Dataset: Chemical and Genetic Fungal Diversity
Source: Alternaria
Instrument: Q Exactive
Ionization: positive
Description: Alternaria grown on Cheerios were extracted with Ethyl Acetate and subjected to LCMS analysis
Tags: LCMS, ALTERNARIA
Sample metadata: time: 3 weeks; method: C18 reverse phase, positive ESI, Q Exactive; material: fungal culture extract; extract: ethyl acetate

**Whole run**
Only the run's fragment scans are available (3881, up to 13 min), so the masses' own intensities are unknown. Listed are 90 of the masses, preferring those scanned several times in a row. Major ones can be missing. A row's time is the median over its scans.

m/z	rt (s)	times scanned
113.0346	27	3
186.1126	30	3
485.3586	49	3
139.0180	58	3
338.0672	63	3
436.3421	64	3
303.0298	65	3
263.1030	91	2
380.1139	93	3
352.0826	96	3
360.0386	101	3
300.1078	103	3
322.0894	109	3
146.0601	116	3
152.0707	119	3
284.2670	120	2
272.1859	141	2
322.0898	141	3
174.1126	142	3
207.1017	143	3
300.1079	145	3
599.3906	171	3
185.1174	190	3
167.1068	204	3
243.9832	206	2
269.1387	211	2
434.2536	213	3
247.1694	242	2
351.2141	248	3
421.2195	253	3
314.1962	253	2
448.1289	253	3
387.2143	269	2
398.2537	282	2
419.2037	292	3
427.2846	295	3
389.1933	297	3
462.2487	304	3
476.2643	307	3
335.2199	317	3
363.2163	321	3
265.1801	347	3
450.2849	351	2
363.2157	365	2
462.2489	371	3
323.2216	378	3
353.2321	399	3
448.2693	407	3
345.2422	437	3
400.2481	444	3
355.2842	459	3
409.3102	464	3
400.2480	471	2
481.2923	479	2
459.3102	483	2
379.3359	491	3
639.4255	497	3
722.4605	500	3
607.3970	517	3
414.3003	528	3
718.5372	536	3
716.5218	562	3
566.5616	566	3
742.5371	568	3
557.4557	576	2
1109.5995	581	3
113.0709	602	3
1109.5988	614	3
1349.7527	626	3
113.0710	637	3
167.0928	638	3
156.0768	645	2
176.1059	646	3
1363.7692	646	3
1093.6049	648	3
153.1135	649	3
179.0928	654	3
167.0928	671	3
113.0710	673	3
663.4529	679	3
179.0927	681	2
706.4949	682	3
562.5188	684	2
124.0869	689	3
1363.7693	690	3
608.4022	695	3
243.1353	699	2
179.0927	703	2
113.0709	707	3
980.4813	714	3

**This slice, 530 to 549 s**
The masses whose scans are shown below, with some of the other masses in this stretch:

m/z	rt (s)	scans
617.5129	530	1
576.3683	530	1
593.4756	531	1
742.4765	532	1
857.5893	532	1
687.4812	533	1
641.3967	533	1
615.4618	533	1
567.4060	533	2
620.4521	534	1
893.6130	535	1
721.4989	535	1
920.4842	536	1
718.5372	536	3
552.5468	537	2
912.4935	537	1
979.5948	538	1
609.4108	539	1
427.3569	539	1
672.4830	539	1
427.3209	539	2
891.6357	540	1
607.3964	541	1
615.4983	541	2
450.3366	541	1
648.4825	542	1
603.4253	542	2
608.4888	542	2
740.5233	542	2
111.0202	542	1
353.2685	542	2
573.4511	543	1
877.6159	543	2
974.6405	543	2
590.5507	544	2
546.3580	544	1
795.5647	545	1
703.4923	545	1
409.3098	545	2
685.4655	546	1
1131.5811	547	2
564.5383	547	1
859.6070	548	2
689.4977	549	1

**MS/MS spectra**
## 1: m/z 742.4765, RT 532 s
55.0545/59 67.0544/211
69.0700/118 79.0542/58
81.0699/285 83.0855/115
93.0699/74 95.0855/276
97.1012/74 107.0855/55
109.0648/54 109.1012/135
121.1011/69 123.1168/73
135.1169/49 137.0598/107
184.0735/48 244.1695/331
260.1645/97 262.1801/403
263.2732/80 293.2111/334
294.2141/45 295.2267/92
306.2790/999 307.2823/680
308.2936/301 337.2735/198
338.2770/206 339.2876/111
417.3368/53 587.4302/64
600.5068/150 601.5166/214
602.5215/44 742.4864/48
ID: Fragments with one fitting formula: 123.1168 C9H15+, 109.1012 C8H13+, 109.0648 C7H9O+, 107.0855 C8H11+, 97.1012 C7H13+, 95.0855 C7H11+, 93.0699 C7H9+, 83.0855 C6H11+, 81.0699 C6H9+, 79.0542 C6H7+, 69.0700 C5H9+, 67.0544 C5H7+, 55.0545 C4H7+. No formula scored well. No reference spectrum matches.

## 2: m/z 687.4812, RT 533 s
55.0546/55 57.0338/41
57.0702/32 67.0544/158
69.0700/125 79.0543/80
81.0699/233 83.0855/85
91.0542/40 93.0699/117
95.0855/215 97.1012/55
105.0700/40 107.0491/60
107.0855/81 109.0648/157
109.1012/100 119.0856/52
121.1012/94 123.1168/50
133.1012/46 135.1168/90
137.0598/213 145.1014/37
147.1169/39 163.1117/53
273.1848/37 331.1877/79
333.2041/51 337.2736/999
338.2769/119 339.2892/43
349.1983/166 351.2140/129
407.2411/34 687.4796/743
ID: Tentative composition C39H68NaO8+. This ion alone may not settle the call. Confidence 0.70.
Peaks: 55.0546 C4H7+ | 57.0338 C3H5O+ | 67.0544 C5H7+ | 69.0700 C5H9+ | 79.0543 C6H7+ | 81.0699 C6H9+ | 83.0855 C6H11+ | 93.0699 C7H9+ | 95.0855 C7H11+ | 97.1012 C7H13+ | 107.0491 C7H7O+ | 107.0855 C8H11+ | 109.0648 C7H9O+ | 109.1012 C8H13+ | 119.0856 C9H11+ | 123.1168 C9H15+ | 135.1168 C10H15+ | 137.0598 C8H9O2+ | 163.1117 C11H15O+ | 331.1877 C18H28NaO4+ | 333.2041 C18H30NaO4+ | 337.2736 C21H37O3+ | 339.2892 C21H39O3+ | 349.1983 C18H30NaO5+ | 351.2140 C18H32NaO5+ | 687.4796 C39H68NaO8+ precursor

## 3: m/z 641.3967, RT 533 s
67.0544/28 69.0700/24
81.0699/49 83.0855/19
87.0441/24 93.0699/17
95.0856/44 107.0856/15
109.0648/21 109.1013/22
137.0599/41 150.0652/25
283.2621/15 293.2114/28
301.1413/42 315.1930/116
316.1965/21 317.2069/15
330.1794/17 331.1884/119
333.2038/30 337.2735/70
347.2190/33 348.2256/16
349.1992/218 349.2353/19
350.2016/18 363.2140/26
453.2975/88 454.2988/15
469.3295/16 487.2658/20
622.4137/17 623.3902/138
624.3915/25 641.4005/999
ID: Fragments with one fitting formula: 137.0599 C8H9O2+, 109.1013 C8H13+, 109.0648 C7H9O+, 107.0856 C8H11+, 95.0856 C7H11+, 93.0699 C7H9+, 87.0441 C4H7O2+, 83.0855 C6H11+, 81.0699 C6H9+, 69.0700 C5H9+, 67.0544 C5H7+. No formula scored well. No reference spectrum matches.

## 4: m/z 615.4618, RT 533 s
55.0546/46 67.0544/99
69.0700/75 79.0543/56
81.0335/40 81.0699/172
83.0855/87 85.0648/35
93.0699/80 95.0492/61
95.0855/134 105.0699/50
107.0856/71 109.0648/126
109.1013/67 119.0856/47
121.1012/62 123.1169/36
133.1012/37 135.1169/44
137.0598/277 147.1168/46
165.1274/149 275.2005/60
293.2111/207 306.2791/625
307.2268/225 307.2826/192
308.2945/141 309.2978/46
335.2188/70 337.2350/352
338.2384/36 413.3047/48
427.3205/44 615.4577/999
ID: Ion C36H64NaO6+, likely [M+Na]+ of C36H64O6; structure open. A better scan would help confirm this. Confidence 0.70.
Peaks: 55.0546 C4H7+ | 67.0544 C5H7+ | 69.0700 C5H9+ | 79.0543 C6H7+ | 81.0335 C5H5O+ | 81.0699 C6H9+ | 83.0855 C6H11+ | 85.0648 C5H9O+ | 93.0699 C7H9+ | 95.0492 C6H7O+ | 95.0855 C7H11+ | 105.0699 C8H9+ | 107.0856 C8H11+ | 109.0648 C7H9O+ | 109.1013 C8H13+ | 119.0856 C9H11+ | 123.1169 C9H15+ | 135.1169 C10H15+ | 137.0598 C8H9O2+ | 147.1168 C11H15+ | 165.1274 C11H17O+ | 275.2005 C18H27O2+ | 293.2111 C18H29O3+ | 307.2268 C19H31O3+ | 335.2188 C18H32NaO4+ | 337.2350 C18H34NaO4+ | 615.4577 C36H64NaO6+ precursor

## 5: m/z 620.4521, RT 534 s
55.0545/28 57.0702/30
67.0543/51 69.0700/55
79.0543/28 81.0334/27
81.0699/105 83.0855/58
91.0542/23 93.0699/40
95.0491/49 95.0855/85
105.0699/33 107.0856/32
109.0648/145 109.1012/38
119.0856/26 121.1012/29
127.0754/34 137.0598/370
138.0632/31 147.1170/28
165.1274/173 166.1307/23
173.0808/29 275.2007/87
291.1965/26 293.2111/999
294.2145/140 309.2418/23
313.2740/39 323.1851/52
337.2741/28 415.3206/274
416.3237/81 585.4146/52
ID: Ion C36H62NO7+, likely [M+NH4]+ of C36H58O7; structure open. Confidence 0.76.
Peaks: 67.0543 C5H7+ | 69.0700 C5H9+ | 81.0699 C6H9+ | 83.0855 C6H11+ | 93.0699 C7H9+ | 95.0491 C6H7O+ | 95.0855 C7H11+ | 109.0648 C7H9O+ | 137.0598 C8H9O2+ | 165.1274 C11H17O+ | 275.2007 C18H27O2+ | 293.2111 C18H29O3+ | 323.1851 C18H27O5+ | 415.3206 C27H43O3+ | 585.4146 C36H57O6+ (loss of H2O + NH3)

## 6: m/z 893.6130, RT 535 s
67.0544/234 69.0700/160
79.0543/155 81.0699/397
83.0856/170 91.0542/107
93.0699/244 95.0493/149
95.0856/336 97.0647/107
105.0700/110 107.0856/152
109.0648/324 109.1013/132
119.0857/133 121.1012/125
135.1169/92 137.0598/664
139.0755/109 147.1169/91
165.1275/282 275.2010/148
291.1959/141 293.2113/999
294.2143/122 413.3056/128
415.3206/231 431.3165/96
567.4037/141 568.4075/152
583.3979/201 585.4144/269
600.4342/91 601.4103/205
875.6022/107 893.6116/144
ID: Precursor loses H2O to 875.6022. Fragments with one fitting formula: 165.1275 C11H17O+, 147.1169 C11H15+, 139.0755 C8H11O2+, 135.1169 C10H15+, 119.0857 C9H11+, 109.1013 C8H13+, 109.0648 C7H9O+, 107.0856 C8H11+, 105.0700 C8H9+, 97.0647 C6H9O+, 95.0856 C7H11+, 95.0493 C6H7O+, 93.0699 C7H9+, 91.0542 C7H7+, 83.0856 C6H11+, 81.0699 C6H9+, 79.0543 C6H7+, 69.0700 C5H9+, 67.0544 C5H7+. No formula scored well. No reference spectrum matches.

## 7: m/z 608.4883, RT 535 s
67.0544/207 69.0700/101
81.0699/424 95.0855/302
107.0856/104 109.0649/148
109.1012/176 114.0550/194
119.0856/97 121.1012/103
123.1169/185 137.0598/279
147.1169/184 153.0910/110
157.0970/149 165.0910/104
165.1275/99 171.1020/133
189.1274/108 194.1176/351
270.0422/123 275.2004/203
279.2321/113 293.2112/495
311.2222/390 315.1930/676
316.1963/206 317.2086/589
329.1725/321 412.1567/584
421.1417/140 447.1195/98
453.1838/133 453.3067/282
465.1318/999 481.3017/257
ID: Tentative composition C36H66NO6+.

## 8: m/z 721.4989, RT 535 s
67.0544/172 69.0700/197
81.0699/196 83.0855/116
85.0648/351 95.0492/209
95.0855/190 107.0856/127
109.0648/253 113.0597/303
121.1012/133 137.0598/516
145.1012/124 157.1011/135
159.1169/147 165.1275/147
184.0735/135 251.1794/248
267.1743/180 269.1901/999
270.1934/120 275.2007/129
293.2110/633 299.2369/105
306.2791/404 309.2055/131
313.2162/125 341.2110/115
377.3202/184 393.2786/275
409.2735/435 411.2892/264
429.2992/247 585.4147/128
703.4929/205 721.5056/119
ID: Fragments with one fitting formula: 165.1275 C11H17O+, 159.1169 C12H15+, 157.1011 C12H13+, 145.1012 C11H13+, 113.0597 C6H9O2+, 109.0648 C7H9O+, 107.0856 C8H11+, 95.0855 C7H11+, 95.0492 C6H7O+, 85.0648 C5H9O+, 83.0855 C6H11+, 81.0699 C6H9+, 69.0700 C5H9+, 67.0544 C5H7+. No formula scored well. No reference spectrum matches.

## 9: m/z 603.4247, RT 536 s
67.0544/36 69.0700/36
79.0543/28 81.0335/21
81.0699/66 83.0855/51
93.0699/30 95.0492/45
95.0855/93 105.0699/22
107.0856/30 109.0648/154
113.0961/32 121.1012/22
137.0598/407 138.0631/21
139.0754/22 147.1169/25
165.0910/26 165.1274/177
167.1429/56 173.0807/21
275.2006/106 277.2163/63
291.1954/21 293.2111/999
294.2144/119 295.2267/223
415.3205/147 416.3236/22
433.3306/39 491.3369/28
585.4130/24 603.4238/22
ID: Tentative composition C36H59O7+. Confidence 0.77.
Peaks: 81.0699 C6H9+ | 83.0855 C6H11+ | 95.0492 C6H7O+ | 95.0855 C7H11+ | 109.0648 C7H9O+ | 137.0598 C8H9O2+ | 165.1274 C11H17O+ | 167.1429 C11H19O+ | 275.2006 C18H27O2+ | 277.2163 C18H29O2+ | 293.2111 C18H29O3+ | 295.2267 C18H31O3+ | 415.3205 C27H43O3+ | 603.4238 C36H59O7+ precursor

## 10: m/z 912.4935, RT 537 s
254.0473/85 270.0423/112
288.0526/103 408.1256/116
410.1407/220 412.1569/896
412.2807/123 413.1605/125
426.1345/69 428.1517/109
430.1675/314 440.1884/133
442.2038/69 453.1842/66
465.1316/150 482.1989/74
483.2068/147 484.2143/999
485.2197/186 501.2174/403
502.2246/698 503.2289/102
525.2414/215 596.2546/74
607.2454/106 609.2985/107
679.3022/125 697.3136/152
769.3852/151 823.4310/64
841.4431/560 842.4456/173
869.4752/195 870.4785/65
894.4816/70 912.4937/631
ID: No formula scored well. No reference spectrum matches.

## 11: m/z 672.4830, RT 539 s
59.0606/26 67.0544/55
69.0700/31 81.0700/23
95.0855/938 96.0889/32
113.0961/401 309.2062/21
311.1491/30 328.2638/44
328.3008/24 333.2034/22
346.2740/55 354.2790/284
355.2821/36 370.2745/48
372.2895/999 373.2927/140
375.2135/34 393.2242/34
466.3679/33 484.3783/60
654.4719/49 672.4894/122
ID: Tentative composition C40H66NO7+. Confidence 0.80.
Peaks: 67.0544 C5H7+ | 95.0855 C7H11+ | 113.0961 C7H13O+ | 328.2638 C22H34NO+ | 346.2740 C22H36NO2+ | 354.2790 C24H36NO+ | 370.2745 C24H36NO2+ | 372.2895 C24H38NO2+ | 484.3783 C31H50NO3+ | 654.4719 C40H64NO6+ (loss of H2O) | 672.4894 C40H66NO7+ precursor

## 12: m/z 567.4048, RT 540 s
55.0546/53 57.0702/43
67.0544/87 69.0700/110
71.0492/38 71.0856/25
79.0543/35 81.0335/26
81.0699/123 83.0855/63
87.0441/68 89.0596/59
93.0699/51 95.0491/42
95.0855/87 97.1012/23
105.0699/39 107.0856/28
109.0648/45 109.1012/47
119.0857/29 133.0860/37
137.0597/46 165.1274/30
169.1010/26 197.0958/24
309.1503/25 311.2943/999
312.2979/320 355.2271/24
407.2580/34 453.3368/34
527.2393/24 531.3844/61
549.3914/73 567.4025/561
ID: Tentative composition C36H55O5+. Confidence 0.83.
Peaks: 55.0546 C4H7+ | 57.0702 C4H9+ | 67.0544 C5H7+ | 69.0700 C5H9+ | 81.0699 C6H9+ | 83.0855 C6H11+ | 87.0441 C4H7O2+ | 93.0699 C7H9+ | 95.0491 C6H7O+ | 95.0855 C7H11+ | 109.0648 C7H9O+ | 109.1012 C8H13+ | 137.0597 C8H9O2+ | 311.2943 C20H39O2+ | 531.3844 C36H51O3+ (loss of 2 H2O) | 567.4025 C36H55O5+ precursor

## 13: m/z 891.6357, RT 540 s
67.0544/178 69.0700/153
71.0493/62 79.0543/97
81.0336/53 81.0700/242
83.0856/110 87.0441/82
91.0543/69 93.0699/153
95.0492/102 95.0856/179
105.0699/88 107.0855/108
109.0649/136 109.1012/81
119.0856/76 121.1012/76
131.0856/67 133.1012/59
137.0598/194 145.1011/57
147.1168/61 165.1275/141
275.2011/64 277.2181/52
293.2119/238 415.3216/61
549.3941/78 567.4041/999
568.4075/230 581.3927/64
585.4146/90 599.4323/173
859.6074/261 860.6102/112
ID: Fragments with one fitting formula: 165.1275 C11H17O+, 147.1168 C11H15+, 145.1011 C11H13+, 131.0856 C10H11+, 119.0856 C9H11+, 109.1012 C8H13+, 109.0649 C7H9O+, 107.0855 C8H11+, 105.0699 C8H9+, 95.0856 C7H11+, 95.0492 C6H7O+, 93.0699 C7H9+, 91.0543 C7H7+, 87.0441 C4H7O2+, 83.0856 C6H11+, 81.0700 C6H9+, 81.0336 C5H5O+, 79.0543 C6H7+, 71.0493 C4H7O+, 69.0700 C5H9+, 67.0544 C5H7+. No formula scored well. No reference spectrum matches.

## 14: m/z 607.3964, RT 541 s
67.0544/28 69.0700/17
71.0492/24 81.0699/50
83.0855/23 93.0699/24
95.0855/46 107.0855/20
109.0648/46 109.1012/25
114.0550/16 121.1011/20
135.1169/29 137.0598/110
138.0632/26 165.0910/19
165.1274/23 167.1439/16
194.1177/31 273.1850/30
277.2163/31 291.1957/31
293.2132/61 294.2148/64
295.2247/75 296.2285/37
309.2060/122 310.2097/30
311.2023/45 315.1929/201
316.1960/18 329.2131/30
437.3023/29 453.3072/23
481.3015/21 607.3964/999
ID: Tentative composition C36H56NaO6+. Confidence 0.57.
Peaks: 67.0544 C5H7+ | 69.0700 C5H9+ | 71.0492 C4H7O+ | 81.0699 C6H9+ | 83.0855 C6H11+ | 93.0699 C7H9+ | 95.0855 C7H11+ | 107.0855 C8H11+ | 109.0648 C7H9O+ | 109.1012 C8H13+ | 135.1169 C10H15+ | 137.0598 C8H9O2+ | 165.0910 C10H13O2+ | 165.1274 C11H17O+ | 167.1439 C11H19O+ | 273.1850 C18H25O2+ | 277.2163 C18H29O2+ | 291.1957 C18H27O3+ | 295.2247 C16H32NaO3+ | 309.2060 C18H29O4+ | 315.1929 C18H28NaO3+ | 437.3023 C27H42NaO3+ | 607.3964 C36H56NaO6+ precursor

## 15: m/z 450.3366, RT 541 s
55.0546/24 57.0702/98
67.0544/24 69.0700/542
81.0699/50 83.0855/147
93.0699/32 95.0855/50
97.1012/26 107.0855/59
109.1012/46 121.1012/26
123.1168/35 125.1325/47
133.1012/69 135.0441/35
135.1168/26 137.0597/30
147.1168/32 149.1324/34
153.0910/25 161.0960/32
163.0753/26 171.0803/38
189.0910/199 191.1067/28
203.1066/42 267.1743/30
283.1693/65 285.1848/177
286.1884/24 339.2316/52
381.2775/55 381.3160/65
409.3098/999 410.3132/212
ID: Tentative composition C30H44NO2+. This ion alone may not settle the call. Confidence 0.53.
Peaks: 57.0702 C4H9+ | 69.0700 C5H9+ | 81.0699 C6H9+ | 83.0855 C6H11+ | 95.0855 C7H11+ | 107.0855 C8H11+ | 109.1012 C8H13+ | 125.1325 C9H17+ | 189.0910 C12H13O2+ | 203.1066 C13H15O2+ | 283.1693 C19H23O2+ | 285.1848 C19H25O2+ | 339.2316 C23H31O2+ | 381.3160 C27H41O+ (loss of C3H3NO) | 409.3098 C28H41O2+ (loss of C2H3N)

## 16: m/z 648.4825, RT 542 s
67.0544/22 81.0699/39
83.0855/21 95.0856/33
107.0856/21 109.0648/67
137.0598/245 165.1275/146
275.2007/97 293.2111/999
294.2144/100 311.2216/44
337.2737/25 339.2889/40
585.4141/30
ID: Ranked ion formulas (unconfirmed): C38H66NO7+ 0.72. If C38H66NO7+: assigned ions: 339.2889 C21H39O3+, 311.2216 C18H31O4+, 293.2111 C18H29O3+, 275.2007 C18H27O2+, 165.1275 C11H17O+, 137.0598 C8H9O2+, 109.0648 C7H9O+. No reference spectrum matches.

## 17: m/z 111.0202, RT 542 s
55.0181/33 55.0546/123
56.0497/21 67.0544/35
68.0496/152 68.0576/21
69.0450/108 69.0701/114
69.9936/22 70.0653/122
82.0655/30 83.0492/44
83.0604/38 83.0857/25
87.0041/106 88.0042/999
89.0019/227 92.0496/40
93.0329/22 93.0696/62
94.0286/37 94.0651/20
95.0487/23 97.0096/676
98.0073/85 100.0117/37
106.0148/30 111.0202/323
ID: No formula scored well. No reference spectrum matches.

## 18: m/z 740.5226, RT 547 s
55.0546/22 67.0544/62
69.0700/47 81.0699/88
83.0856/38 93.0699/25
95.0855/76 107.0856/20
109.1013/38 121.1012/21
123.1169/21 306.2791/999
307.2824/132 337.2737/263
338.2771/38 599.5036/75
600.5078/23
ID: Ion C41H75NO8P+, likely [M+H]+ of C41H74NO8P; structure open. Confidence 0.99.
Peaks: 67.0544 C5H7+ | 69.0700 C5H9+ | 81.0699 C6H9+ | 95.0855 C7H11+ | 306.2791 C20H36NO+ | 337.2737 C21H37O3+ | 599.5036 C39H67O4+

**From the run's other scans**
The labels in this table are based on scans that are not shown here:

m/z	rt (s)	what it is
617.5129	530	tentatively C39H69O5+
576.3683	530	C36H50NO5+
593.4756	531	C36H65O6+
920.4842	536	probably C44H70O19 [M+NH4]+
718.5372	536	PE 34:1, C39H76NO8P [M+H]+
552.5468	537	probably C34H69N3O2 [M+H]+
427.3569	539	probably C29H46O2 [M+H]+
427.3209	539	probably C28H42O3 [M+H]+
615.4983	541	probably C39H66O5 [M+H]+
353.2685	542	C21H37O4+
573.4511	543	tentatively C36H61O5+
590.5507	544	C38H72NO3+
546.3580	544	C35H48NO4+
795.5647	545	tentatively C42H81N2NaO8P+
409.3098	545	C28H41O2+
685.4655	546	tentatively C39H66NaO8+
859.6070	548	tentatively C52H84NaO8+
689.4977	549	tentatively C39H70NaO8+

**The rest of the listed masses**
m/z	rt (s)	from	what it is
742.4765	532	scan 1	no label
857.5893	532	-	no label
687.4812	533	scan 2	tentatively C39H68NaO8+
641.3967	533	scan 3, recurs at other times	no label (perhaps background, or a peak's tail)
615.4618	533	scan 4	probably C36H64O6 [M+Na]+
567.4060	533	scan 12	tentatively C36H55O5+
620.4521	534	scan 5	probably C36H58O7 [M+NH4]+
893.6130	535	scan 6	no label
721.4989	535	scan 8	no label
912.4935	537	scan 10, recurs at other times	no label (perhaps background, or a peak's tail)
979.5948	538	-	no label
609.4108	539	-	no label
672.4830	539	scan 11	tentatively C40H66NO7+
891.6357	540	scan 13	no label
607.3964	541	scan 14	tentatively C36H56NaO6+
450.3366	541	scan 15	tentatively C30H44NO2+
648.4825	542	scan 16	no label
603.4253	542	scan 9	tentatively C36H59O7+
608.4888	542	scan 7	tentatively C36H66NO6+
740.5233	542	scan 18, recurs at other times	probably C41H74NO8P [M+H]+ (perhaps background, or a peak's tail)
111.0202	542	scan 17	no label
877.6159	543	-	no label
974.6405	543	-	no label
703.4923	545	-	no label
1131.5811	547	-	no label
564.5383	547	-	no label